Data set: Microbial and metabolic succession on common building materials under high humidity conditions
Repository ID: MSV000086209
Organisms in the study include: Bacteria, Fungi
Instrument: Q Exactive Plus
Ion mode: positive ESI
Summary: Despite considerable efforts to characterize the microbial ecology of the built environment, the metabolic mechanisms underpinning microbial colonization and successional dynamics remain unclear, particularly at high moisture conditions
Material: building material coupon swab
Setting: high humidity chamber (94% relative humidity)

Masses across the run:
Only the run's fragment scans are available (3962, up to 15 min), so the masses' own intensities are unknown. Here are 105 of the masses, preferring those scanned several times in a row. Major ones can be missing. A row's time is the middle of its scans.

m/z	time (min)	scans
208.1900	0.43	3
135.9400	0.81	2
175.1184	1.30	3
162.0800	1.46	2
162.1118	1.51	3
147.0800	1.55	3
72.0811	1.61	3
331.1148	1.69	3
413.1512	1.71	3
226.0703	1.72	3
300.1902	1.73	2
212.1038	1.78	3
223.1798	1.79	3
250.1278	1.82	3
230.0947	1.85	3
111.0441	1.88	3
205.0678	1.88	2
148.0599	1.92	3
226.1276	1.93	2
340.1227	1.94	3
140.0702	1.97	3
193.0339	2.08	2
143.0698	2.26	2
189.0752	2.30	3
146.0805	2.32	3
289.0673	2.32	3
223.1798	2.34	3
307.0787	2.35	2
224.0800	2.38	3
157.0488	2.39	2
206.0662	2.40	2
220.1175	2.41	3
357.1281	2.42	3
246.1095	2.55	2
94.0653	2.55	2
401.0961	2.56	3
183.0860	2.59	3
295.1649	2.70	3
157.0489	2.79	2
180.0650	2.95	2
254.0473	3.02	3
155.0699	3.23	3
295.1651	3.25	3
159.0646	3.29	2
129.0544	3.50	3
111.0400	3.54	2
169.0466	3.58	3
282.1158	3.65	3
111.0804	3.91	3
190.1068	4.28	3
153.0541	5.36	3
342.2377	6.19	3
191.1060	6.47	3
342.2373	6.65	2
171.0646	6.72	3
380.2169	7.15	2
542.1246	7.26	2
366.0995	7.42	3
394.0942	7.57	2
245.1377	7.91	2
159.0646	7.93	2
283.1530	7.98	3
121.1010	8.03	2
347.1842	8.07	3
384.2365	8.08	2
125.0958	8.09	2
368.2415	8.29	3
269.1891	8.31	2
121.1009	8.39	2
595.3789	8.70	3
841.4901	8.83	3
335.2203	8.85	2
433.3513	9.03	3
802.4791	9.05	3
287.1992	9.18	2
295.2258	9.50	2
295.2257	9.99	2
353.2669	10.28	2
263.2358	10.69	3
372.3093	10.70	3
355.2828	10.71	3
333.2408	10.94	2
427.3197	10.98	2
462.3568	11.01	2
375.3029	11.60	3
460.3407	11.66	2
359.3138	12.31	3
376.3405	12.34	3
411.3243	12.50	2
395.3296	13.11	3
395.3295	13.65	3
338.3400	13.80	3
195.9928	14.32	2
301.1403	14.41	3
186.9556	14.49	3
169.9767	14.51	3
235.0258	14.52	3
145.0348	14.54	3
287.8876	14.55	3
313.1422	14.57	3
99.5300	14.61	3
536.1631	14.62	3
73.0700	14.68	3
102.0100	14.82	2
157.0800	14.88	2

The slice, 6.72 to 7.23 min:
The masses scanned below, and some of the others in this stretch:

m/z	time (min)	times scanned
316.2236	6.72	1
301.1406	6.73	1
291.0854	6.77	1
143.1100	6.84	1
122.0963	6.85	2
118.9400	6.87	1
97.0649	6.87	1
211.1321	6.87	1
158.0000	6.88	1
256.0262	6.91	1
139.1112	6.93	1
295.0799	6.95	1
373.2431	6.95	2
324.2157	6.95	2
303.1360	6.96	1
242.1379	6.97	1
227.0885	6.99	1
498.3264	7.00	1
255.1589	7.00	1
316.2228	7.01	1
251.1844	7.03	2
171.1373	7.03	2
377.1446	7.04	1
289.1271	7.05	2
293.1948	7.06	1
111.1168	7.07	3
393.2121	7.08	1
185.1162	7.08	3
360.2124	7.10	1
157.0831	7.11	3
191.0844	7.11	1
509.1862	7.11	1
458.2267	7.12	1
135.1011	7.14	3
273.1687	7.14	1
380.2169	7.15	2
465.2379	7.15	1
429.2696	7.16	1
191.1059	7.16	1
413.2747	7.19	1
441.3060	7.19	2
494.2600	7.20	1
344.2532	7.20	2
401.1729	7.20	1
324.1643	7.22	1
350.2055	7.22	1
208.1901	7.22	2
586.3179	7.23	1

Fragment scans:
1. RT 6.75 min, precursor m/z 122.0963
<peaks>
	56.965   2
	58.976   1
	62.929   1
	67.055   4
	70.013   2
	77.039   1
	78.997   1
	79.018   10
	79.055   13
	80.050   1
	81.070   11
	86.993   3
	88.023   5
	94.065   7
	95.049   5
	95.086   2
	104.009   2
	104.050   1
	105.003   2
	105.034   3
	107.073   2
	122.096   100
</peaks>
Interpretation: Composition C8H12N+; not identified further. A better scan would help confirm this.
Assigned peaks: 67.055 C5H7+ loss of C3H5N; 77.039 C6H5+ loss of C2H7N; 79.055 C6H7+ loss of C2H5N; 80.050 C5H6N+ loss of C3H6; 81.070 C6H9+ loss of C2H3N; 94.065 C6H8N+ loss of C2H4; 95.086 C7H11+ loss of HCN; 107.073 C7H9N+•; 122.096 precursor

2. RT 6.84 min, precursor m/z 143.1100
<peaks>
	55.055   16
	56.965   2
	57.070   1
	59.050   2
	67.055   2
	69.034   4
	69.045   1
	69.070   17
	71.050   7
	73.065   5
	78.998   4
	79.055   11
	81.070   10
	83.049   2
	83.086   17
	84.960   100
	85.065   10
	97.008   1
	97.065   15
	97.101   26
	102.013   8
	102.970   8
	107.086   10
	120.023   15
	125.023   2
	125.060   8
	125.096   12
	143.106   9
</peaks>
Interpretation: No confident match or formula.

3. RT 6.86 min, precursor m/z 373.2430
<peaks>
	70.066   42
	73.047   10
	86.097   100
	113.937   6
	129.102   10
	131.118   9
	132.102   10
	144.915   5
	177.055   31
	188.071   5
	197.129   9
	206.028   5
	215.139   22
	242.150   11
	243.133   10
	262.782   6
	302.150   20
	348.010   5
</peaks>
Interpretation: Best ion formula, uncertain: C17H33N4O5+.
Assigned peaks: 70.066 C4H8N+; 86.097 C5H12N+; 129.102 C6H13N2O+; 131.118 C6H15N2O+; 132.102 C6H14NO2+; 177.055 C10H9O3+; 188.071 C11H10NO2+; 197.129 C10H17N2O2+; 215.139 C10H19N2O3+; 242.150 C11H20N3O3+; 243.133 C11H19N2O4+
Ranked candidates for C17H32N4O5 [M+H]+: CCC(C)C(N)C(=O)NC(CCC(=O)O)C(=O)NC(C(N)=O)C(C)CC (in silico): 9%; Leu-Gln-Ile, CCC(C)C(NC(=O)C(CCC(N)=O)NC(=O)C(N)CC(C)C)C(=O)O: 4%; Leu-Gln-Leu, CC(C)CC(N)C(=O)NC(CCC(N)=O)C(=O)NC(CC(C)C)C(=O)O: 3%; other: 84%

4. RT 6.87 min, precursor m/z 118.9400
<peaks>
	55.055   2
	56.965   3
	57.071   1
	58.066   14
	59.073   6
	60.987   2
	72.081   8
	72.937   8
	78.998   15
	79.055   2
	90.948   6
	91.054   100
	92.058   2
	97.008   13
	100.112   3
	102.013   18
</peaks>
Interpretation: No annotation.

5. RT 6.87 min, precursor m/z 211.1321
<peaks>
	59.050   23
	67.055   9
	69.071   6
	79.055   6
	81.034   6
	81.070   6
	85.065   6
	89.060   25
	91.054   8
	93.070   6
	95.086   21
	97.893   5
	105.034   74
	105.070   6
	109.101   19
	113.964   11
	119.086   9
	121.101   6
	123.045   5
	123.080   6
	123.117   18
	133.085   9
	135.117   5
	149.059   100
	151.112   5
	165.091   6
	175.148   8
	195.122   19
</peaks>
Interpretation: C12H19O3+; most likely C12H18O3 as [M+H]+. No structure assigned.
Assigned peaks: 59.050 C3H7O+; 67.055 C5H7+; 69.071 C5H9+; 79.055 C6H7+; 81.034 C5H5O+; 81.070 C6H9+; 85.065 C5H9O+; 91.054 C7H7+; 93.070 C7H9+; 95.086 C7H11+; 105.034 C7H5O+; 105.070 C8H9+; 109.101 C8H13+; 119.086 C9H11+ loss of C3H8O3; 121.101 C9H13+ loss of C3H6O3; 123.045 C7H7O2+ loss of C5H12O; 123.080 C8H11O+ loss of C4H8O2; 123.117 C9H15+ loss of C3H4O3; 135.117 C10H15+ loss of C2H4O3; 149.059 C9H9O2+; 151.112 C10H15O+ loss of C2H4O2; 165.091 C10H13O2+ loss of C2H6O

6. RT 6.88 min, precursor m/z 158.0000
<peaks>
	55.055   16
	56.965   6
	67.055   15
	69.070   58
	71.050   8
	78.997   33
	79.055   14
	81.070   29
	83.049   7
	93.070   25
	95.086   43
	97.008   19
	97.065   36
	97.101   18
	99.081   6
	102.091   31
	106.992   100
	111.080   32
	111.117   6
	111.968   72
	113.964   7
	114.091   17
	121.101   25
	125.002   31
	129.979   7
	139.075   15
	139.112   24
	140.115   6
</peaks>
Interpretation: Unknown.

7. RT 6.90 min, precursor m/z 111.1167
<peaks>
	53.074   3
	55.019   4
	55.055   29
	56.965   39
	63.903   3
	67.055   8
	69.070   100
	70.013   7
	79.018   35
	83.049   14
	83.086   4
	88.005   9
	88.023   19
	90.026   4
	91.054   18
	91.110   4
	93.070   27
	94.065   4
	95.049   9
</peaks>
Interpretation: Composition C8H15+; not identified further. A better scan would help confirm this.

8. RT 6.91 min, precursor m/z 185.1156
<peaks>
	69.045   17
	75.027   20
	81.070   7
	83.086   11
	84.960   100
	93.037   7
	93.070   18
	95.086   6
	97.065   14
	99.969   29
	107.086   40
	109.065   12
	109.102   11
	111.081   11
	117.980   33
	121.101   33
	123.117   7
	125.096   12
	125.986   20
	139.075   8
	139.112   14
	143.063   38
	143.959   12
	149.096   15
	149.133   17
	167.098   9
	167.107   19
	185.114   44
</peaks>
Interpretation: Best ion formula, uncertain: C10H17O3+. A better scan would help confirm this. Much of the strong signal is not assigned to this ion.

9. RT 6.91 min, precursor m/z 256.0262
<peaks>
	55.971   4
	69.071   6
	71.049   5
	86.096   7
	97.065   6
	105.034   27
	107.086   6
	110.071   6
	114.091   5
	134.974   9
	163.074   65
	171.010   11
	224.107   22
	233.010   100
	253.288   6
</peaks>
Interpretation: Low-mass fragments fit 97.065 C6H9O+.

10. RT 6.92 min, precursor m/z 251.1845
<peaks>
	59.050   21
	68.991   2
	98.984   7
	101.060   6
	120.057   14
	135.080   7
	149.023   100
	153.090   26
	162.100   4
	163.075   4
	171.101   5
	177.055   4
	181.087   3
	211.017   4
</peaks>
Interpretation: Low-mass fragments fit 59.050 C3H7O+.

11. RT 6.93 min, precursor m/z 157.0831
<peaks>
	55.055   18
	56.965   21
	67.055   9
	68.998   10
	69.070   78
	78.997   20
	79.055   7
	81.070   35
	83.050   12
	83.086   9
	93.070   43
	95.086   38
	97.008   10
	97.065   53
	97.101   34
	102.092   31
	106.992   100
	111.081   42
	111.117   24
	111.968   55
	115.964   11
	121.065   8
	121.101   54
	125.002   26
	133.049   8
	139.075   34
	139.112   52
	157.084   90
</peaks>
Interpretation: Best ion formula, uncertain: C6H14NaO3+. This ion alone may not settle the call. Much of the strong signal is not assigned to this ion.

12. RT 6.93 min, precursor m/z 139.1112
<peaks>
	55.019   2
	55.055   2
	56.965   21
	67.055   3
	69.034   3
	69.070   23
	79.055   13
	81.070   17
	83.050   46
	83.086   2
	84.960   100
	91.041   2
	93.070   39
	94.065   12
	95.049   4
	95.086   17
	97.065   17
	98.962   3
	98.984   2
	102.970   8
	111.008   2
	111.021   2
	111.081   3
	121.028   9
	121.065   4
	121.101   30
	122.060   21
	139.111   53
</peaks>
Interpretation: Composition C9H15O+; not identified further.
Assigned peaks: 69.070 C5H9+ loss of C4H6O; 79.055 C6H7+ loss of C3H8O; 81.070 C6H9+ loss of C3H6O; 83.050 C5H7O+ loss of C4H8; 93.070 C7H9+ loss of C2H6O; 95.086 C7H11+ loss of C2H4O; 97.065 C6H9O+ loss of C3H6; 121.101 C9H13+ loss of H2O; 139.111 precursor
Ranked candidates for C9H14O [M+H]+: Trans,cis-2,6-Nonadienal, CCC=CCCC=CC=O: 14%; 7-methyloct-6-en-1-yn-3-ol, C#CC(O)CCC=C(C)C: 5%; CC(C)C1C=CC(=O)CC1: 5%; other: 76%

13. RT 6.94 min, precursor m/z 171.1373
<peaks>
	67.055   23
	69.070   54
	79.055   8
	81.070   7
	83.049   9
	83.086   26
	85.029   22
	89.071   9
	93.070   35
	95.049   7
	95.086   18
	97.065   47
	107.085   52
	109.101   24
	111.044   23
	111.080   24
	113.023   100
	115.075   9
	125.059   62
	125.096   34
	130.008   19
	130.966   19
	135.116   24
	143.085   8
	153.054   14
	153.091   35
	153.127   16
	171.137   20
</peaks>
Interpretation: C10H19O2+; most likely C10H18O2 as [M+H]+. No structure assigned.
Assigned peaks: 67.055 C5H7+; 69.070 C5H9+; 79.055 C6H7+; 81.070 C6H9+ loss of C4H10O2; 83.049 C5H7O+ loss of C5H12O; 83.086 C6H11+ loss of C4H8O2; 85.029 C4H5O2+ loss of C6H14; 93.070 C7H9+; 95.086 C7H11+ loss of C3H8O2; 97.065 C6H9O+ loss of C4H10O; 107.085 C8H11+; 109.101 C8H13+ loss of C2H6O2; 111.080 C7H11O+ loss of C3H8O; 115.075 C6H11O2+ loss of C4H8; 125.096 C8H13O+ loss of C2H6O; 135.116 C10H15+ loss of 2 H2O; 153.127 C10H17O+ loss of H2O; 171.137 precursor

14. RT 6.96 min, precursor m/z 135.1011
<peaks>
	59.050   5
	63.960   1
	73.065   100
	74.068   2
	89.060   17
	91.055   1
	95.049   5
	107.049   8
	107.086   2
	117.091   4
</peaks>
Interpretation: [M+H]+ of C6H14O3, probably 2-(2-Ethoxyethoxy)ethanol, CCOCCOCCO. Class: Organooxygen compounds.
Assigned peaks: 59.050 C3H7O+ loss of C3H8O2; 73.065 C4H9O+ from *CCOCC; 89.060 C4H9O2+ loss of C2H6O; 117.091 C6H13O2+ loss of H2O
Ranked candidates for C6H14O3 [M+H]+: 2-(2-Ethoxyethoxy)ethanol, CCOCCOCCO: 80%; other: 20%

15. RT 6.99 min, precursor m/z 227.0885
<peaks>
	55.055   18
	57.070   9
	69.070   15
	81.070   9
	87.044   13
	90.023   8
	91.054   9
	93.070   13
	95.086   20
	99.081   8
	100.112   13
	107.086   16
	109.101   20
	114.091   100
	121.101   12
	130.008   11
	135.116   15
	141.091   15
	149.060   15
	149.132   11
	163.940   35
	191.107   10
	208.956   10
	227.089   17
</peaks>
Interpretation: Best ion formula, uncertain: C9H16NaO5+. The call may need more than this one scan.

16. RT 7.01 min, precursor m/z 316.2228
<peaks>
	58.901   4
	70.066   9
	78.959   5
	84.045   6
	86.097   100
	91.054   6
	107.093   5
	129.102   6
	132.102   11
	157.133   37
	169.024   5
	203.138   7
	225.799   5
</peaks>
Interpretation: Tentatively Ala-Leu-Ile, CCC(C)C(NC(=O)C(CC(C)C)NC(=O)C(C)N)C(=O)O or a related isomer (C15H29N3O4, [M+H]+).
Assigned peaks: 70.066 C4H8N+; 84.045 C4H6NO+; 86.097 C5H12N+; 91.054 C7H7+; 129.102 C6H13N2O+; 132.102 C6H14NO2+; 157.133 C8H17N2O+; 203.138 C9H19N2O3+

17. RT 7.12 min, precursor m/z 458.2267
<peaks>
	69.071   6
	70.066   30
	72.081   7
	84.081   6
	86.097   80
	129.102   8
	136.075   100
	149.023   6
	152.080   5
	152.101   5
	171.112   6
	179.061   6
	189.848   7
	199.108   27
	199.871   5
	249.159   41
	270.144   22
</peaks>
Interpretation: Tentatively Tyr-Tyr-Leu, CC(C)CC(NC(=O)C(Cc1ccc(O)cc1)NC(=O)C(N)Cc1ccc(O)cc1)C(=O)O or a related isomer (C24H31N3O6, [M+H]+).
Assigned peaks: 69.071 C5H9+; 70.066 C4H8N+; 72.081 C4H10N+; 84.081 C5H10N+; 86.097 C5H12N+; 129.102 C6H13N2O+; 136.075 C8H10NO+; 149.023 C8H5O3+; 171.112 C8H15N2O2+; 179.061 C12H7N2+; 199.108 C9H15N2O3+; 249.159 C14H21N2O2+; 270.144 C12H20N3O4+

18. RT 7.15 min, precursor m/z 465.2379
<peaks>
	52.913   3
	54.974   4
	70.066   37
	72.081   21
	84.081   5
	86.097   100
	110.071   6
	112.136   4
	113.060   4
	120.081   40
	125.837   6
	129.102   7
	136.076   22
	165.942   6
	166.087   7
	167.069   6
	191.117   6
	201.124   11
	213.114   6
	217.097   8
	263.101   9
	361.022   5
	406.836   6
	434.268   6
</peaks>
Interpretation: Low-mass fragments fit 136.076 C8H10NO+, 129.102 C6H13N2O+, 120.081 C8H10N+, 110.071 C5H8N3+, 86.097 C5H12N+, 72.081 C4H10N+, 70.066 C4H8N+. Often a marker: 136.076 (tyrosine immonium), 120.081 (phenylalanine immonium), 86.097 (leucine or isoleucine immonium); isomers are possible. Candidate ion formulas, none certain: C27H33N2O5+ 0.16.

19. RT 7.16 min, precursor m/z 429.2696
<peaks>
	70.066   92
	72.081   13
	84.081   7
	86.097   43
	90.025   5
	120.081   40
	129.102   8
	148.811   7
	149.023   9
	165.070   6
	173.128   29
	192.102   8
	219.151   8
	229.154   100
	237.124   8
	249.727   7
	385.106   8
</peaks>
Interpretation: C20H37N4O6+; most likely C20H36N4O6 as [M+H]+. No structure assigned.
Assigned peaks: 70.066 C4H8N+; 72.081 C4H10N+; 84.081 C5H10N+; 86.097 C5H12N+; 120.081 C8H10N+; 129.102 C6H13N2O+; 149.023 C8H5O3+; 165.070 C13H9+; 173.128 C8H17N2O2+; 192.102 C11H14NO2+; 229.154 C11H21N2O3+; 237.124 C12H17N2O3+

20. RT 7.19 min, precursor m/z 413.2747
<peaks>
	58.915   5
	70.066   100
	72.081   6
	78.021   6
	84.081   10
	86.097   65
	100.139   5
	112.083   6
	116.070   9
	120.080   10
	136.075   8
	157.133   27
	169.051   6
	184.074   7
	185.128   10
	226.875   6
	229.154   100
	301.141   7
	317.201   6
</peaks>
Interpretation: C20H37N4O5+; most likely C20H36N4O5 as [M+H]+. No structure assigned. Class: Polypeptides.
Assigned peaks: 70.066 C4H8N+; 72.081 C4H10N+; 84.081 C5H10N+; 86.097 C5H12N+; 116.070 C5H10NO2+; 120.080 C8H10N+; 136.075 C8H10NO+; 157.133 C8H17N2O+; 169.051 C9H5N4+; 185.128 C9H17N2O2+; 229.154 C11H21N2O3+

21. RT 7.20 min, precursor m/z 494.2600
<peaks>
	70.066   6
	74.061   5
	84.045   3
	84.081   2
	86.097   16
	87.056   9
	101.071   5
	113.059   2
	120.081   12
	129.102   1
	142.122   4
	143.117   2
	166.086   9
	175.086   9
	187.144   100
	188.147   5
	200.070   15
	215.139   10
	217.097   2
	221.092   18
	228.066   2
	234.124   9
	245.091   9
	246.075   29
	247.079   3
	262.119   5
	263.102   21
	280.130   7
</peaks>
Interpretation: C23H36N5O7+; most likely C23H35N5O7 as [M+H]+. No structure assigned. Class: Polypeptides.
Assigned peaks: 70.066 C4H8N+; 74.061 C3H8NO+; 86.097 C5H12N+; 87.056 C3H7N2O+; 101.071 C4H9N2O+; 120.081 C8H10N+; 142.122 C8H16NO+; 166.086 C9H12NO2+; 175.086 C10H11N2O+; 187.144 C9H19N2O2+; 200.070 C12H10NO2+; 215.139 C10H19N2O3+; 221.092 C11H13N2O3+; 234.124 C12H16N3O2+; 246.075 C13H12NO4+; 262.119 C13H16N3O3+; 263.102 C13H15N2O4+
Ranked candidates for C23H35N5O7 [M+H]+: CC(C)CC(NC(=O)C(N)C(C)O)C(=O)NC(CC(N)=O)C(=O)NC(Cc1ccccc1)C(=O)O (in silico): 5%; CCC(C)C(NC(=O)C(N)C(C)O)C(=O)NC(CC(N)=O)C(=O)NC(Cc1ccccc1)C(=O)O (in silico): 5%; other: 90%

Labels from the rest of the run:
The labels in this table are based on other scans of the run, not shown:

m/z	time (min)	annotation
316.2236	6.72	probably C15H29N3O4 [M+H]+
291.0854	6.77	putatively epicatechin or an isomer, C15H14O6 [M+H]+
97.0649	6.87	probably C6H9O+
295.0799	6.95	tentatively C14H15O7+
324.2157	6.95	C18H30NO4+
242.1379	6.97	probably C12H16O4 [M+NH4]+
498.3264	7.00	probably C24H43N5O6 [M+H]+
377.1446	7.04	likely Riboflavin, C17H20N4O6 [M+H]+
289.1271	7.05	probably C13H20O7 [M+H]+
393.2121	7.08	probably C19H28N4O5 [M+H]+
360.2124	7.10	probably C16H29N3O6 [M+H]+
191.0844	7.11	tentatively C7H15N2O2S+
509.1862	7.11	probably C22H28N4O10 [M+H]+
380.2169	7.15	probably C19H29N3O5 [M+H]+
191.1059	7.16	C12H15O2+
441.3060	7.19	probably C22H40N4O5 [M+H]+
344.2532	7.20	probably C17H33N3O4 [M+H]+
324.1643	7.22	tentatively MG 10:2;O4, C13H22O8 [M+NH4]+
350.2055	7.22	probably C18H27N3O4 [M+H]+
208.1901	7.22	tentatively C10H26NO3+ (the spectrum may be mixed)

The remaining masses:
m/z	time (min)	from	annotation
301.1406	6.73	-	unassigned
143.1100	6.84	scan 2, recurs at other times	unassigned (perhaps background, or a peak's tail)
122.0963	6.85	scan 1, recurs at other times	probably C8H12N+ (perhaps background, or a peak's tail)
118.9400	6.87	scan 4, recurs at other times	unassigned (perhaps background, or a peak's tail)
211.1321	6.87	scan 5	probably C12H18O3 [M+H]+
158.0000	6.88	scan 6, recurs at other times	unassigned (perhaps background, or a peak's tail)
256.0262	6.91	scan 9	unassigned
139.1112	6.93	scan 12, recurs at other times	C9H15O+ (perhaps background, or a peak's tail)
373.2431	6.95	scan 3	tentatively C17H33N4O5+
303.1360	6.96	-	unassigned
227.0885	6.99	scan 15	tentatively C9H16NaO5+
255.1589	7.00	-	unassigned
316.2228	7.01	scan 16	tentatively Ala-Leu-Ile or an isomer, C15H29N3O4 [M+H]+
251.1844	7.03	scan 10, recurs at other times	unassigned (perhaps background, or a peak's tail)
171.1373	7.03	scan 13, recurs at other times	probably C10H18O2 [M+H]+ (perhaps background, or a peak's tail)
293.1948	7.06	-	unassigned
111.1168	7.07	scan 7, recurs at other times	probably C8H15+ (perhaps background, or a peak's tail)
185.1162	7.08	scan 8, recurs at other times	tentatively C10H17O3+ (the spectrum may be mixed) (perhaps background, or a peak's tail)
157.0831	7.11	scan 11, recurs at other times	tentatively C6H14NaO3+ (the spectrum may be mixed) (perhaps background, or a peak's tail)
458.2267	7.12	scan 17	tentatively Tyr-Tyr-Leu or an isomer, C24H31N3O6 [M+H]+
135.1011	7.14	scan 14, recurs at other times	likely 2-(2-Ethoxyethoxy)ethanol, C6H14O3 [M+H]+, usually a lab contaminant (perhaps background, or a peak's tail)
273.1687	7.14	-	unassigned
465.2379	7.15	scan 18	unassigned
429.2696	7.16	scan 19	probably C20H36N4O6 [M+H]+
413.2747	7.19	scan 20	probably C20H36N4O5 [M+H]+
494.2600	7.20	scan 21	probably C23H35N5O7 [M+H]+
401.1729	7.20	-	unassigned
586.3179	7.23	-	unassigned